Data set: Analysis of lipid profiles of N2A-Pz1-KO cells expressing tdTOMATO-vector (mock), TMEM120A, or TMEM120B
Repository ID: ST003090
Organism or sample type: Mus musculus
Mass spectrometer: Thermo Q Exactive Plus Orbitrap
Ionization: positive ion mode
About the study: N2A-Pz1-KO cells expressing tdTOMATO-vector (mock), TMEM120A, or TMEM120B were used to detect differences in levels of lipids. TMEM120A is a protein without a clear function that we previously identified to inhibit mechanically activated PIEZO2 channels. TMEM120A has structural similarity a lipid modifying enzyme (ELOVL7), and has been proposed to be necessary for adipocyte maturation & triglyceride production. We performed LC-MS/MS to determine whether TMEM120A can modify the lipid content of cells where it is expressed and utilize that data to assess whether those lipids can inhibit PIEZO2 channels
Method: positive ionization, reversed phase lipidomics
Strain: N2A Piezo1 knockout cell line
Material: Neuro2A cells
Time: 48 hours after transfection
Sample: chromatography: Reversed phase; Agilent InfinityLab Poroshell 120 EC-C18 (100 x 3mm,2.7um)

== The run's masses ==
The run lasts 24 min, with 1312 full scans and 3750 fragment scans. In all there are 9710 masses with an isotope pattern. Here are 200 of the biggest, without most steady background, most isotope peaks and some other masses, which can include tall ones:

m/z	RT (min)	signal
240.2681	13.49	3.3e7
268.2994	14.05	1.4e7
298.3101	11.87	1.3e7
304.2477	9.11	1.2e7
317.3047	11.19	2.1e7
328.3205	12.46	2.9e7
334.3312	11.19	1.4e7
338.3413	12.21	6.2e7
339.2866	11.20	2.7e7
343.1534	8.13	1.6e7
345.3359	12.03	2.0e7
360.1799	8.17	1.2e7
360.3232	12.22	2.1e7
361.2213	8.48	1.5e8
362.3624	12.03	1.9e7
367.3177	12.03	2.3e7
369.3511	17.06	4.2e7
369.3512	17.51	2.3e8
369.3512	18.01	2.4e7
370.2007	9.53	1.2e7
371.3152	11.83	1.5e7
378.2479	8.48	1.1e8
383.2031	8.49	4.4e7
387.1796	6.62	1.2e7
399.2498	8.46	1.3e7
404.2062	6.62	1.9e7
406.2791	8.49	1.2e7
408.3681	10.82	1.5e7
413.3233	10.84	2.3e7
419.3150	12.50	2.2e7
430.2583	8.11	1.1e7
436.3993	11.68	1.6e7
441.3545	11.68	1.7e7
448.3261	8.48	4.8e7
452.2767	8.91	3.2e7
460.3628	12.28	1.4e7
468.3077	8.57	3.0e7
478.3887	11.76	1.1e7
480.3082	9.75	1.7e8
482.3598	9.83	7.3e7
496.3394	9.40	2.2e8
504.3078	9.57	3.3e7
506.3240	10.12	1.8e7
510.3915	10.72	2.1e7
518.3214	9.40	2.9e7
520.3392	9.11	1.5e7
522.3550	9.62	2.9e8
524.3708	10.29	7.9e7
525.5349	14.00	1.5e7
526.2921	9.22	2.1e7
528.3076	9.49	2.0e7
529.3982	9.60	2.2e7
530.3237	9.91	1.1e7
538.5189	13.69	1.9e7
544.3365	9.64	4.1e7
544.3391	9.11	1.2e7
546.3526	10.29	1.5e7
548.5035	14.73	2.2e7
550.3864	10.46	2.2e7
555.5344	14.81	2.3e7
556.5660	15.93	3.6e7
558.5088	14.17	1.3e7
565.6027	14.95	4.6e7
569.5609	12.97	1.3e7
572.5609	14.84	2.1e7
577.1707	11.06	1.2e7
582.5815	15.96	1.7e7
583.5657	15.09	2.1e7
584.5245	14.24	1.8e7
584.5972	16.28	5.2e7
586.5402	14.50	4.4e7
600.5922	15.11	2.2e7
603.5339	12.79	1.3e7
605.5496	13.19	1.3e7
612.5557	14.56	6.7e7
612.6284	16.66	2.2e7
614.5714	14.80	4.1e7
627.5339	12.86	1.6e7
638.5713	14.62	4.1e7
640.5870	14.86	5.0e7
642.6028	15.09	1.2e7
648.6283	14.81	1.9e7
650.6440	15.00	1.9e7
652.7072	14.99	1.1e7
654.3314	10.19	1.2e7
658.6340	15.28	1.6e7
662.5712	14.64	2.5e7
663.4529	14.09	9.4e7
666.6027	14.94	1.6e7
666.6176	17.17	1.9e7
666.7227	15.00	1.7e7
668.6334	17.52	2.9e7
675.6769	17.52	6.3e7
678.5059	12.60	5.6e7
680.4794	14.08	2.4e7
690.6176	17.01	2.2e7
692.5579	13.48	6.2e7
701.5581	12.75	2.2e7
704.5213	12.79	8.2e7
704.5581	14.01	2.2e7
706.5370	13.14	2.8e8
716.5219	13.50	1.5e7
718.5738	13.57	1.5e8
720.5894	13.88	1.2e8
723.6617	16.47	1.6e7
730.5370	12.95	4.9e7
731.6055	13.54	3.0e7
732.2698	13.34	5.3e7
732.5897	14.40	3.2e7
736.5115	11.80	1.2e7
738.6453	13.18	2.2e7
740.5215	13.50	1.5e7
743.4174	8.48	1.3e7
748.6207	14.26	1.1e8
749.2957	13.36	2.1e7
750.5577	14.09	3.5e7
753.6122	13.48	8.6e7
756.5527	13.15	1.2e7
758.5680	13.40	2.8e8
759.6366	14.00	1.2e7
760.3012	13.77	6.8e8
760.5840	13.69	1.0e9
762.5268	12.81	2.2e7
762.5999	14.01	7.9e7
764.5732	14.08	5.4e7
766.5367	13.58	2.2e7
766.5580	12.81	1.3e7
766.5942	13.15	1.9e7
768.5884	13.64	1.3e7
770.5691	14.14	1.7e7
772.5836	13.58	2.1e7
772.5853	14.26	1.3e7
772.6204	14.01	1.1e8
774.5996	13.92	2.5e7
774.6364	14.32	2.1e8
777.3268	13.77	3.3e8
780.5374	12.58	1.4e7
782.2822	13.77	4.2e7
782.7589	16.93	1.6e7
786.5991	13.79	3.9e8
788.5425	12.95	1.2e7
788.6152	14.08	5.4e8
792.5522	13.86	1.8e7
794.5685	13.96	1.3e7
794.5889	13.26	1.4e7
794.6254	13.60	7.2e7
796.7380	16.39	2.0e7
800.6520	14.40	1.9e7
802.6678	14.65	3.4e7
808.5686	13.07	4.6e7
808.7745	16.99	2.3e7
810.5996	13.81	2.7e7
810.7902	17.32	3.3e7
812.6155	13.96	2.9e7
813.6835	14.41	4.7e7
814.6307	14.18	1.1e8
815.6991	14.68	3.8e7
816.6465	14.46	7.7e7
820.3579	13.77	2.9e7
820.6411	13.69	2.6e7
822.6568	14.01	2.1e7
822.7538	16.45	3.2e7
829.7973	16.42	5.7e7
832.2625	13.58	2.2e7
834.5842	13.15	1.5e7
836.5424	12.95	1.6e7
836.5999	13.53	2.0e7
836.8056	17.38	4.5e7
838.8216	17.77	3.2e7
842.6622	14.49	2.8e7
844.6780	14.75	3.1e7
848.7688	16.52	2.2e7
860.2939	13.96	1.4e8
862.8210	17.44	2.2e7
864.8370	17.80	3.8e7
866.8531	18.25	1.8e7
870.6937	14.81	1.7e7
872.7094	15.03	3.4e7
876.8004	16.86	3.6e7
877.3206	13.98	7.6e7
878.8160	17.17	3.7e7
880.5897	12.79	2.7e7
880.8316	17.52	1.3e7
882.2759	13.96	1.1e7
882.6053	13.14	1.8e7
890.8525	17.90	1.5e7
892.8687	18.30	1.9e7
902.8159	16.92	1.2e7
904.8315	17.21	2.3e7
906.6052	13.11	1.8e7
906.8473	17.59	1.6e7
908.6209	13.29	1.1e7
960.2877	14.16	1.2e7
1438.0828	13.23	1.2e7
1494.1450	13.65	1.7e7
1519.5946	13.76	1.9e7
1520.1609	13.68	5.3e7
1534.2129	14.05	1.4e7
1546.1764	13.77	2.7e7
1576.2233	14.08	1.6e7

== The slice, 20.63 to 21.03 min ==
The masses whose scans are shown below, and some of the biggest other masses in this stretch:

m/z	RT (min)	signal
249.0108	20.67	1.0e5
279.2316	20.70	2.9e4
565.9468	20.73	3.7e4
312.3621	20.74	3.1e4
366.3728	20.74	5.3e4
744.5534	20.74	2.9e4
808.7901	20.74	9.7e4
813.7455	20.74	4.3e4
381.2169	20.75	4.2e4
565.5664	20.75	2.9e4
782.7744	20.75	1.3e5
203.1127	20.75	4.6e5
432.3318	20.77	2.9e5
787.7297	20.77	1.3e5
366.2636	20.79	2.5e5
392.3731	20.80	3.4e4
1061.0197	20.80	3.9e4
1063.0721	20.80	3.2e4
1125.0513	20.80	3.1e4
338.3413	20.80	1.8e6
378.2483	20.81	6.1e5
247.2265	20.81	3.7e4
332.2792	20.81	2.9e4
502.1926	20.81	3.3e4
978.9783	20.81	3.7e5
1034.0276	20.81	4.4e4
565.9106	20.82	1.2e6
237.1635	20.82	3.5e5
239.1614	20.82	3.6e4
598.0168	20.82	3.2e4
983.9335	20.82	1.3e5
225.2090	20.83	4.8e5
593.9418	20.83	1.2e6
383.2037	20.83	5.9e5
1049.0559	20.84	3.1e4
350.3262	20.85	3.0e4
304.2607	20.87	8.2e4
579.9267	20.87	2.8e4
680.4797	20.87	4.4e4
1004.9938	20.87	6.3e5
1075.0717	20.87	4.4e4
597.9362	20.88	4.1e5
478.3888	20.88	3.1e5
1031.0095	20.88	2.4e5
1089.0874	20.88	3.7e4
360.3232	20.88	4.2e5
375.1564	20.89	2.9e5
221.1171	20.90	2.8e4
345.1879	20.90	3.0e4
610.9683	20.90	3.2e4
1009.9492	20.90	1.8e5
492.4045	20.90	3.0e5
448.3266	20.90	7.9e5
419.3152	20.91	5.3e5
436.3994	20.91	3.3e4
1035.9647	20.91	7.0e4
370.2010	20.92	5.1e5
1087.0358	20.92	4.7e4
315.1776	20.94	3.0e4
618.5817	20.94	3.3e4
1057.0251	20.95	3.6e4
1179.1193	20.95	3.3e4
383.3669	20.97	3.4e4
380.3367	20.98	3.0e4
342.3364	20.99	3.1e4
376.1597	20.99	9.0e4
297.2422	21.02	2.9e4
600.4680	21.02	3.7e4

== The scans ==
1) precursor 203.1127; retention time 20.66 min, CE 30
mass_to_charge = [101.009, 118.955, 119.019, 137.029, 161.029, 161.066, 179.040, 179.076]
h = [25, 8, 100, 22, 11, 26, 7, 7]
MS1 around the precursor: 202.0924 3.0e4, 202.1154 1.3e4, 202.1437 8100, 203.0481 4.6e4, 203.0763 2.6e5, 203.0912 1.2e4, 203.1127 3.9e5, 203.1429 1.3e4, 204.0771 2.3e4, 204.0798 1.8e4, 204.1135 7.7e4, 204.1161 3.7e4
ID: Probably not a sample metabolite as such: magnesium adduct ion, MgC8H19O4+. Confidence 0.80.

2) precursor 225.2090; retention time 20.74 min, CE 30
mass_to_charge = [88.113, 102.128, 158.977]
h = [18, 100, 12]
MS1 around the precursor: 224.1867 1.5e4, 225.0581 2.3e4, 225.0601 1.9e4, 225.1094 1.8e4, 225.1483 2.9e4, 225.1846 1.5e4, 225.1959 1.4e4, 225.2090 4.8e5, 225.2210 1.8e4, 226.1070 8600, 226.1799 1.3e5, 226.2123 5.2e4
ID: Low-mass fragments fit 102.128 C6H16N+, 88.113 C5H14N+. No confident formula. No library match.

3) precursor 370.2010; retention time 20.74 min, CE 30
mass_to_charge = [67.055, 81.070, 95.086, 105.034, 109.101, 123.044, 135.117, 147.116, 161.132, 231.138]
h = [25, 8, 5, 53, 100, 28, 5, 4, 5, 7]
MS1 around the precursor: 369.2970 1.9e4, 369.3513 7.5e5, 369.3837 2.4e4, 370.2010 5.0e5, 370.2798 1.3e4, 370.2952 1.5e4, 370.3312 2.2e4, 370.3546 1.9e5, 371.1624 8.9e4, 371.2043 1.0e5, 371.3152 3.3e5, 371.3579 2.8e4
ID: Tentatively [4-(benzoyloxymethyl)cyclohexyl]methyl benzoate, O=C(OCC1CCC(COC(=O)c2ccccc2)CC1)c1ccccc1 or a related isomer (C22H24O4, [M+NH4]+). Confidence 0.50.
Peaks: 67.055 C5H7+ | 81.070 C6H9+ | 95.086 C7H11+ | 105.034 C7H5O+ | 109.101 C8H13+ | 123.044 C7H7O2+ | 135.117 C10H15+ | 147.116 C11H15+ | 161.132 C12H17+ | 231.138 C15H19O2+ (loss of C7H9NO2)
Possible structures for C22H24O4 [M+NH4]+ (probability): [4-(benzoyloxymethyl)cyclohexyl]methyl benzoate, O=C(OCC1CCC(COC(=O)c2ccccc2)CC1)c1ccccc1 0.41 | [3-(benzoyloxymethyl)cyclohexyl]methyl benzoate, O=C(OCC1CCCC(COC(=O)c2ccccc2)C1)c1ccccc1 0.05 | O=C(OCC1CCCCC1COC(=O)c1ccccc1)c1ccccc1 (in silico) 0.04 | none of these 0.50

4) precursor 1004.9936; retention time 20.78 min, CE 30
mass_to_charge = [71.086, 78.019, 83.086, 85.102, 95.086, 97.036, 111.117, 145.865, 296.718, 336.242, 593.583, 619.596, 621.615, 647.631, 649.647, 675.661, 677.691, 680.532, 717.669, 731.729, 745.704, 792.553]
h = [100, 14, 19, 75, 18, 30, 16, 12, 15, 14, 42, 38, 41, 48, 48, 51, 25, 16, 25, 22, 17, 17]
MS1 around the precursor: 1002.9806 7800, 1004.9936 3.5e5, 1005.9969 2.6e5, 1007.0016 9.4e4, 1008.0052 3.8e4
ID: Composition C65H130NO5+; not identified further. This scan alone may not settle the call.

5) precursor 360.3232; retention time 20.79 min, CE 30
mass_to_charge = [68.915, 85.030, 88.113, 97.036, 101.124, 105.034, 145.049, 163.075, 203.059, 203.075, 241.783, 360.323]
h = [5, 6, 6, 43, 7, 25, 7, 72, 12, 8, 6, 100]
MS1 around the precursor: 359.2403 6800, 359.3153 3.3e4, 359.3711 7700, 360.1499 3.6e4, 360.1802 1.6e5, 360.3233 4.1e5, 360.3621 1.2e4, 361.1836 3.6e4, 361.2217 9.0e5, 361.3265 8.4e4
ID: Composition C22H43NNaO+; not identified further. Another ion of the same compound would help confirm this.

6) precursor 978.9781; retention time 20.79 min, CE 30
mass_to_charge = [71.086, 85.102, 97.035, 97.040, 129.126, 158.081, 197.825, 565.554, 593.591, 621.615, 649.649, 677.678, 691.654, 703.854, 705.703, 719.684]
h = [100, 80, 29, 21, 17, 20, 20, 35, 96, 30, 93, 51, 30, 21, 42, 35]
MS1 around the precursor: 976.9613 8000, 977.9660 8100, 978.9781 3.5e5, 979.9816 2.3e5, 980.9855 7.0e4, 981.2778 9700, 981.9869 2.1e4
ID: Best ion formula, uncertain: C63H128NO5+.

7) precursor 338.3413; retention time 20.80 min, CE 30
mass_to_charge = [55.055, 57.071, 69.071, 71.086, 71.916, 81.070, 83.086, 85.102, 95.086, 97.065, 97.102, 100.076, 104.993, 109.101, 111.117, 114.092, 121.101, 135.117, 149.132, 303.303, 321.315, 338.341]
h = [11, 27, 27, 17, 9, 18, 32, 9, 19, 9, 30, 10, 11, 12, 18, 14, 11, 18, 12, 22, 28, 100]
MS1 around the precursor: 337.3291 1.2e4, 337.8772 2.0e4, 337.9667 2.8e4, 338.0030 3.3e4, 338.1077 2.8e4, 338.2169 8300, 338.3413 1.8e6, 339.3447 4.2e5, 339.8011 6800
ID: C22H44NO+; most likely C22H43NO as [M+H]+. No structure assigned. Confidence 0.94. Likely class: Fatty Acyls.
Peaks: 55.055 C4H7+ | 57.071 C4H9+ | 69.071 C5H9+ | 71.086 C5H11+ | 81.070 C6H9+ | 83.086 C6H11+ | 85.102 C6H13+ | 95.086 C7H11+ | 97.065 C6H9O+ | 97.102 C7H13+ | 100.076 C5H10NO+ | 109.101 C8H13+ | 111.117 C8H15+ | 114.092 C6H12NO+ | 121.101 C9H13+ | 135.117 C10H15+ | 149.132 C11H17+ | 338.341 C22H44NO+ precursor

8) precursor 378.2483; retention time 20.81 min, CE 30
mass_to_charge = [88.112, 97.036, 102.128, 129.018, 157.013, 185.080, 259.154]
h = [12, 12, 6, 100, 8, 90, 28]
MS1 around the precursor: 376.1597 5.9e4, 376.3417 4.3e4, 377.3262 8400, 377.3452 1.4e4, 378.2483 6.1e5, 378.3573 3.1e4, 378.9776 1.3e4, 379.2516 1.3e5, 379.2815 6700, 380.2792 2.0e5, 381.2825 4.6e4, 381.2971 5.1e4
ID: [M+NH4]+ of C18H32O7; probably Tributyl citrate, CCCCOC(=O)CC(O)(CC(=O)OCCCC)C(=O)OCCCC or a near isomer. Confidence 0.82. Likely class: Carboxylic acids and derivatives.
Peaks: 129.018 C5H5O4+ | 157.013 C6H5O5+ | 185.080 C9H13O4+ | 259.154 C13H23O5+ (loss of C5H13NO2)
Possible structures for C18H32O7 [M+NH4]+ (probability): Tributyl citrate, CCCCOC(=O)CC(O)(CC(=O)OCCCC)C(=O)OCCCC 0.40 | tris(2-methylpropyl) 2-hydroxypropane-1,2,3-tricarboxylate, CC(C)COC(=O)CC(O)(CC(=O)OCC(C)C)C(=O)OCC(C)C 0.04 | none of these 0.56

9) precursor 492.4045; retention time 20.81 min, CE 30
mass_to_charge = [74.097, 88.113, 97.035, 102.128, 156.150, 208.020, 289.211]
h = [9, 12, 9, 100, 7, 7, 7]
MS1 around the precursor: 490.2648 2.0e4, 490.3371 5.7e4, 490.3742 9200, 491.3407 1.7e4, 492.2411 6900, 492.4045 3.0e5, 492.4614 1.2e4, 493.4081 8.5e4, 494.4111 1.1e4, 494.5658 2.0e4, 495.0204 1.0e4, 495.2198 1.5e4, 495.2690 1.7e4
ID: Best ion formula, uncertain: C30H54NO4+. Confidence 0.80.

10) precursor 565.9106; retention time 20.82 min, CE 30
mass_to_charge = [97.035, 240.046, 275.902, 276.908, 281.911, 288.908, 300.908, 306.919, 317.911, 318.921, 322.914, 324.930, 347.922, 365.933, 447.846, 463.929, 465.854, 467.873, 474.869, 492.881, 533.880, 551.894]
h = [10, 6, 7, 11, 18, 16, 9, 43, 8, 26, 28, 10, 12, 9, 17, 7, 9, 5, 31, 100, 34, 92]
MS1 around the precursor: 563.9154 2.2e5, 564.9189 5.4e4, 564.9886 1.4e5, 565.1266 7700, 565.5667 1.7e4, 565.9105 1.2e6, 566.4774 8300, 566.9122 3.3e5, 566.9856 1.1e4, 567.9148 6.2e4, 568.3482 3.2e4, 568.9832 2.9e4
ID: Reads as inorganic or metal-containing ion. Confidence 0.80.

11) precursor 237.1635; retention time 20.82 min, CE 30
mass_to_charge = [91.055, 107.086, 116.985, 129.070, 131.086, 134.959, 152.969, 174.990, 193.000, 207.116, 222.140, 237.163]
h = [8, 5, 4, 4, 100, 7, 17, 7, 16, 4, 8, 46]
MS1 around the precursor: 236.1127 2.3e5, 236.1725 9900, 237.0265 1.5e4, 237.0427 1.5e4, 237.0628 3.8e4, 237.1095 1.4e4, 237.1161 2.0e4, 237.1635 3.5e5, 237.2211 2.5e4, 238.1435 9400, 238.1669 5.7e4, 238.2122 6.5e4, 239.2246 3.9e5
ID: Best ion formula, uncertain: C18H21+. Confidence 0.70.
Peaks: 91.055 C7H7+ (loss of C11H14) | 107.086 C8H11+ (loss of C10H10) | 129.070 C10H9+ (loss of C8H12) | 131.086 C10H11+ (loss of C8H10) | 237.163 C18H21+ precursor
Possible structures for C18H22O [M+H-H2O]+ (probability): 1,1-bis(3,5-dimethylphenyl)ethanol, Cc1cc(C)cc(C(C)(O)c2cc(C)cc(C)c2)c1 0.21 | 1,1-bis(2,5-dimethylphenyl)ethanol, Cc1ccc(C)c(C(C)(O)c2cc(C)ccc2C)c1 0.04 | 1,1-bis(2,6-dimethylphenyl)ethanol, Cc1cccc(C)c1C(C)(O)c1c(C)cccc1C 0.04 | none of these 0.71

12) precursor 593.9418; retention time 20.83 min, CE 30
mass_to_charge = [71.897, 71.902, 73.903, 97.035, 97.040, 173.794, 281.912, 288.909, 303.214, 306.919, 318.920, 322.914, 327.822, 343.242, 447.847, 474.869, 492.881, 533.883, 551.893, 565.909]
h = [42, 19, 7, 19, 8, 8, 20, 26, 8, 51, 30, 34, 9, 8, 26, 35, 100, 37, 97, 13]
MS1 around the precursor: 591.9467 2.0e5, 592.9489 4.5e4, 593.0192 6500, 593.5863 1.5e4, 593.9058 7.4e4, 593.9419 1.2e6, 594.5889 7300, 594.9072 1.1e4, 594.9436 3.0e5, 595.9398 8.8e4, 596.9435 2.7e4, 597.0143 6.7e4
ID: Reads as inorganic or metal-containing ion. Confidence 0.80.

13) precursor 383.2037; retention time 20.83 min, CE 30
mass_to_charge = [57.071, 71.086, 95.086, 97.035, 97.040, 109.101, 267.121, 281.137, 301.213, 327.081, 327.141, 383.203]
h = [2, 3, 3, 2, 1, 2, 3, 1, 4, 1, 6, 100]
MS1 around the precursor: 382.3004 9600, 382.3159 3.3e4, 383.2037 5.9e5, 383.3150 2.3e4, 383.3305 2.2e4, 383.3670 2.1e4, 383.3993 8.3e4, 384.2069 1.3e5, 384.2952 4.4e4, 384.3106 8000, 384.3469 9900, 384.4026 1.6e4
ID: Composition C18H32NaO7+; not identified further.

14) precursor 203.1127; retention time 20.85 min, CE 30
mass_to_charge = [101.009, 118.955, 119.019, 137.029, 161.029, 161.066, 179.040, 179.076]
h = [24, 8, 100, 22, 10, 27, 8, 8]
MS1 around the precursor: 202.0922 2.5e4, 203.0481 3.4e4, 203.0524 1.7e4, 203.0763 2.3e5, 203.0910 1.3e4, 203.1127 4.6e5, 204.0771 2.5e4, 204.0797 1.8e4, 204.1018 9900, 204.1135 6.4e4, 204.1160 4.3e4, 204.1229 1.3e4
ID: Probably not a sample metabolite as such: magnesium adduct ion, MgC8H19O4+. Confidence 0.80.

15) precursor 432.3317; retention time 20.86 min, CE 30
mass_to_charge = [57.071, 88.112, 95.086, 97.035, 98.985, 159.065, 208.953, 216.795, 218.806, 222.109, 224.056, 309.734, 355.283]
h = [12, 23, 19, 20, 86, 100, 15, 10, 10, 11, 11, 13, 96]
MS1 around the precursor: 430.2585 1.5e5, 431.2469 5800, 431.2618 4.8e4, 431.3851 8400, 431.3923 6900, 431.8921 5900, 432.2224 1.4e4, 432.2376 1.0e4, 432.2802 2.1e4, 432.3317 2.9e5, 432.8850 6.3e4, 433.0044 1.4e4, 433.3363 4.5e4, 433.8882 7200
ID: Composition C23H46NO6+; not identified further.

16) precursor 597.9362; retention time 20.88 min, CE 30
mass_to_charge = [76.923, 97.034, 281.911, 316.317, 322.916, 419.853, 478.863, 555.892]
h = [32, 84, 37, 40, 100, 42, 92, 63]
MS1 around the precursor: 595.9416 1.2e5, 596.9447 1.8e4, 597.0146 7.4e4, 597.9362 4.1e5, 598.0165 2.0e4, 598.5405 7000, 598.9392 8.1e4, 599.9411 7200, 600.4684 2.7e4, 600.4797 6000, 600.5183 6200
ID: Reads as inorganic or metal-containing ion. Confidence 0.80.

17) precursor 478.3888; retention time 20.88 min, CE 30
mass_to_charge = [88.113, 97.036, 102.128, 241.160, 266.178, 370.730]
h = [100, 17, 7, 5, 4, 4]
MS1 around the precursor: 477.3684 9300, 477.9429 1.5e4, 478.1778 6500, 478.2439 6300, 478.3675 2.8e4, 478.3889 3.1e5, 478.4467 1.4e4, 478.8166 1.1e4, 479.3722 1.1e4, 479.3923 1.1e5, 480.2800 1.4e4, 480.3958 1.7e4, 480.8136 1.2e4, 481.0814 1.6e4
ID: Best ion formula, uncertain: C29H52NO4+. Confidence 0.74.
Peaks: 88.113 C5H14N+ | 102.128 C6H16N+ | 241.160 C17H21O+

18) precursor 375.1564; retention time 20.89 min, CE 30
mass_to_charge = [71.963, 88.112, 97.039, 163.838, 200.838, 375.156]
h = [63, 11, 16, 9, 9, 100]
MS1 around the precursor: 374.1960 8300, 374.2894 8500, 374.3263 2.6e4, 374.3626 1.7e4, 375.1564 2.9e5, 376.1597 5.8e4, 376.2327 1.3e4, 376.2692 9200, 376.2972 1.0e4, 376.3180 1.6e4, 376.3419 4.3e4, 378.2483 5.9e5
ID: Composition C22H24NaO4+; not identified further. Another ion of the same compound would help confirm this.

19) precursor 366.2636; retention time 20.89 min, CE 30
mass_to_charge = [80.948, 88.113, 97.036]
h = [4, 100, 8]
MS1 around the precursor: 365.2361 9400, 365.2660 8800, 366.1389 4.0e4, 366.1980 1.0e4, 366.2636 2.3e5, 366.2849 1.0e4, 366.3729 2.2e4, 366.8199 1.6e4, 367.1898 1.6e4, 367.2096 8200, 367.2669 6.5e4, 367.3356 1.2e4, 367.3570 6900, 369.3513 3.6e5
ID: Best ion formula, uncertain: C21H36NO4+. Confidence 0.82.
Peaks: 88.113 C5H14N+

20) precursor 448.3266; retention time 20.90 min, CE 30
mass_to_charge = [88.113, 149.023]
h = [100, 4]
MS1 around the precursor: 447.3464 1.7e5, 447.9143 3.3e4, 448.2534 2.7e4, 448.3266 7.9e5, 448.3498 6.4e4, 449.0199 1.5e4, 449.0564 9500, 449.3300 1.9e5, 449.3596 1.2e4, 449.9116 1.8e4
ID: Low-mass fragments fit 88.113 C5H14N+. Candidate ion formulas, none certain: C23H46NO7+, score 0.88. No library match.

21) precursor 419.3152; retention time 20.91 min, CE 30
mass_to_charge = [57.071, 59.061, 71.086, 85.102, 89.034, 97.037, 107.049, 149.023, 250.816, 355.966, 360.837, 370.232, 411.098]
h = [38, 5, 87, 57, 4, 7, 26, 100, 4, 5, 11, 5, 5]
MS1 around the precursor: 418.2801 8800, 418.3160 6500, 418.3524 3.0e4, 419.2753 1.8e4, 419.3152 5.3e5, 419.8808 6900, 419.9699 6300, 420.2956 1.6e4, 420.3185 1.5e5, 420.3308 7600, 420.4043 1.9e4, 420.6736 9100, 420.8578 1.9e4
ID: Low-mass fragments fit 107.049 C7H7O+, 85.102 C6H13+. No confident formula. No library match.

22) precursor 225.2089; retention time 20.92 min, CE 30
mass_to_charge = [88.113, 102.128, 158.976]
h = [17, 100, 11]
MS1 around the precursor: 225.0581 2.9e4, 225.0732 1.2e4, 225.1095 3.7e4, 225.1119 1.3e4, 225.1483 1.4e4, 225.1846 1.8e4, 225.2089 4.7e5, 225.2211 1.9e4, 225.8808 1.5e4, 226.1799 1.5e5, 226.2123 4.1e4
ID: Low-mass fragments fit 102.128 C6H16N+, 88.113 C5H14N+. No confident formula. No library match.

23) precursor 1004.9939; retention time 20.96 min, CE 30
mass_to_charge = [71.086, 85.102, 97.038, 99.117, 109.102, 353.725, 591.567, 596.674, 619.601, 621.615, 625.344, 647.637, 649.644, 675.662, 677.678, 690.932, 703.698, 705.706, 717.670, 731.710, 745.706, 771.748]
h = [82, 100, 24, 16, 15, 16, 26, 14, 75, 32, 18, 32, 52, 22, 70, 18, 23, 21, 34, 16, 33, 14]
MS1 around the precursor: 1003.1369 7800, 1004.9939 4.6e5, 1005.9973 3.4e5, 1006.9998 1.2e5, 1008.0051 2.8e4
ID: Best ion formula, uncertain: C65H130NO5+.

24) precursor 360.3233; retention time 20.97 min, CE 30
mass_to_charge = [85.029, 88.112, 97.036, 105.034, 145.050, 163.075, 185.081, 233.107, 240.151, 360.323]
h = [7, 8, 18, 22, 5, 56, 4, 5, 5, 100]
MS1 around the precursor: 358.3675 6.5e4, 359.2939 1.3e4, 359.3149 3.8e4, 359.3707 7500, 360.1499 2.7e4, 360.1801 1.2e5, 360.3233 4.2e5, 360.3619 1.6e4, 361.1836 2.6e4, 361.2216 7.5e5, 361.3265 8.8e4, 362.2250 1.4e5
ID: Composition C22H43NNaO+; not identified further. Another ion of the same compound would help confirm this.

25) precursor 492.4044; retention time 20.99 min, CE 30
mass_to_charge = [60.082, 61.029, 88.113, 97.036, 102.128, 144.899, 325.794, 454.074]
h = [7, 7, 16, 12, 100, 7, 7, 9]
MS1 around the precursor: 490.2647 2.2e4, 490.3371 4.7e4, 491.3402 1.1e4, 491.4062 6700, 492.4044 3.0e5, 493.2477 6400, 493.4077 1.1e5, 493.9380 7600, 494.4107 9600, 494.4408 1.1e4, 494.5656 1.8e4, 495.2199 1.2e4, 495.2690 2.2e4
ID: Best ion formula, uncertain: C30H54NO4+. This scan alone may not settle the call. Confidence 0.78.
Peaks: 61.029 C2H5O2+

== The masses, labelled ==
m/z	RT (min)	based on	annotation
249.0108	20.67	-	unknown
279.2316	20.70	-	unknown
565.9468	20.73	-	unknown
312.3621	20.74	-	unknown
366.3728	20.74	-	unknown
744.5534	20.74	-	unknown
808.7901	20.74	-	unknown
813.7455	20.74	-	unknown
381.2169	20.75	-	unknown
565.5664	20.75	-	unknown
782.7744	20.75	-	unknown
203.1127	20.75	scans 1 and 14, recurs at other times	probably a magnesium adduct ion (perhaps background, or a peak's tail)
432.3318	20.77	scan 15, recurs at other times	probably C23H46NO6+ (perhaps background, or a peak's tail)
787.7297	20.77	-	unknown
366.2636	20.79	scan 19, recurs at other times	tentatively C21H36NO4+ (perhaps background, or a peak's tail)
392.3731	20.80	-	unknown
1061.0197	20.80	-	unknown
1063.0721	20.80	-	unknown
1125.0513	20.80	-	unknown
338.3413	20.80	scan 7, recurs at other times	probably C22H43NO [M+H]+ (perhaps background, or a peak's tail)
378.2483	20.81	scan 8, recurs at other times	likely Tributyl citrate or an isomer, C18H32O7 [M+NH4]+, usually a lab contaminant (perhaps background, or a peak's tail)
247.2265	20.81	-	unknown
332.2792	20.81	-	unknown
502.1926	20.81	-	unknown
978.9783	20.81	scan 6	tentatively C63H128NO5+
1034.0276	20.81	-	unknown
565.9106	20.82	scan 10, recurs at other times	probably an inorganic or metal-containing ion (perhaps background, or a peak's tail)
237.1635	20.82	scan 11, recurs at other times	tentatively C18H21+ (perhaps background, or a peak's tail)
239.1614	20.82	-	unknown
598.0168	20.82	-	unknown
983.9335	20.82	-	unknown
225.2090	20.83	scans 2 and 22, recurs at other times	unknown (perhaps background, or a peak's tail)
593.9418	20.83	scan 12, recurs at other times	probably an inorganic or metal-containing ion (perhaps background, or a peak's tail)
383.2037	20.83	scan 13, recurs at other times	probably C18H32NaO7+ (perhaps background, or a peak's tail)
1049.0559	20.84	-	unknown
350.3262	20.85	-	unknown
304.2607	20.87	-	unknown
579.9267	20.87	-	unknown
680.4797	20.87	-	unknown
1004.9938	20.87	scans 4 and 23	probably C65H130NO5+
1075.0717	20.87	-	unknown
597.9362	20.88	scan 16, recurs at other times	probably an inorganic or metal-containing ion (perhaps background, or a peak's tail)
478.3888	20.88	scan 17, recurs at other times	tentatively C29H52NO4+ (perhaps background, or a peak's tail)
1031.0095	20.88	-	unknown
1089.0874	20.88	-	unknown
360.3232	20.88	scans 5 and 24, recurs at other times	probably C22H43NNaO+ (perhaps background, or a peak's tail)
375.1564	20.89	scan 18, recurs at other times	probably C22H24NaO4+ (perhaps background, or a peak's tail)
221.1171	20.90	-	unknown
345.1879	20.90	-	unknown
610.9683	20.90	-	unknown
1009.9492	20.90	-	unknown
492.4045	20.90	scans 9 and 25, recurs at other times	tentatively C30H54NO4+ (perhaps background, or a peak's tail)
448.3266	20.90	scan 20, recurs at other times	unknown (perhaps background, or a peak's tail)
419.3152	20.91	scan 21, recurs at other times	unknown (perhaps background, or a peak's tail)
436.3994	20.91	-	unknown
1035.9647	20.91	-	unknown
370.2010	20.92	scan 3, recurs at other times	tentatively [4-(benzoyloxymethyl)cyclohexyl]methyl benzoate or an isomer, C22H24O4 [M+NH4]+ (perhaps background, or a peak's tail)
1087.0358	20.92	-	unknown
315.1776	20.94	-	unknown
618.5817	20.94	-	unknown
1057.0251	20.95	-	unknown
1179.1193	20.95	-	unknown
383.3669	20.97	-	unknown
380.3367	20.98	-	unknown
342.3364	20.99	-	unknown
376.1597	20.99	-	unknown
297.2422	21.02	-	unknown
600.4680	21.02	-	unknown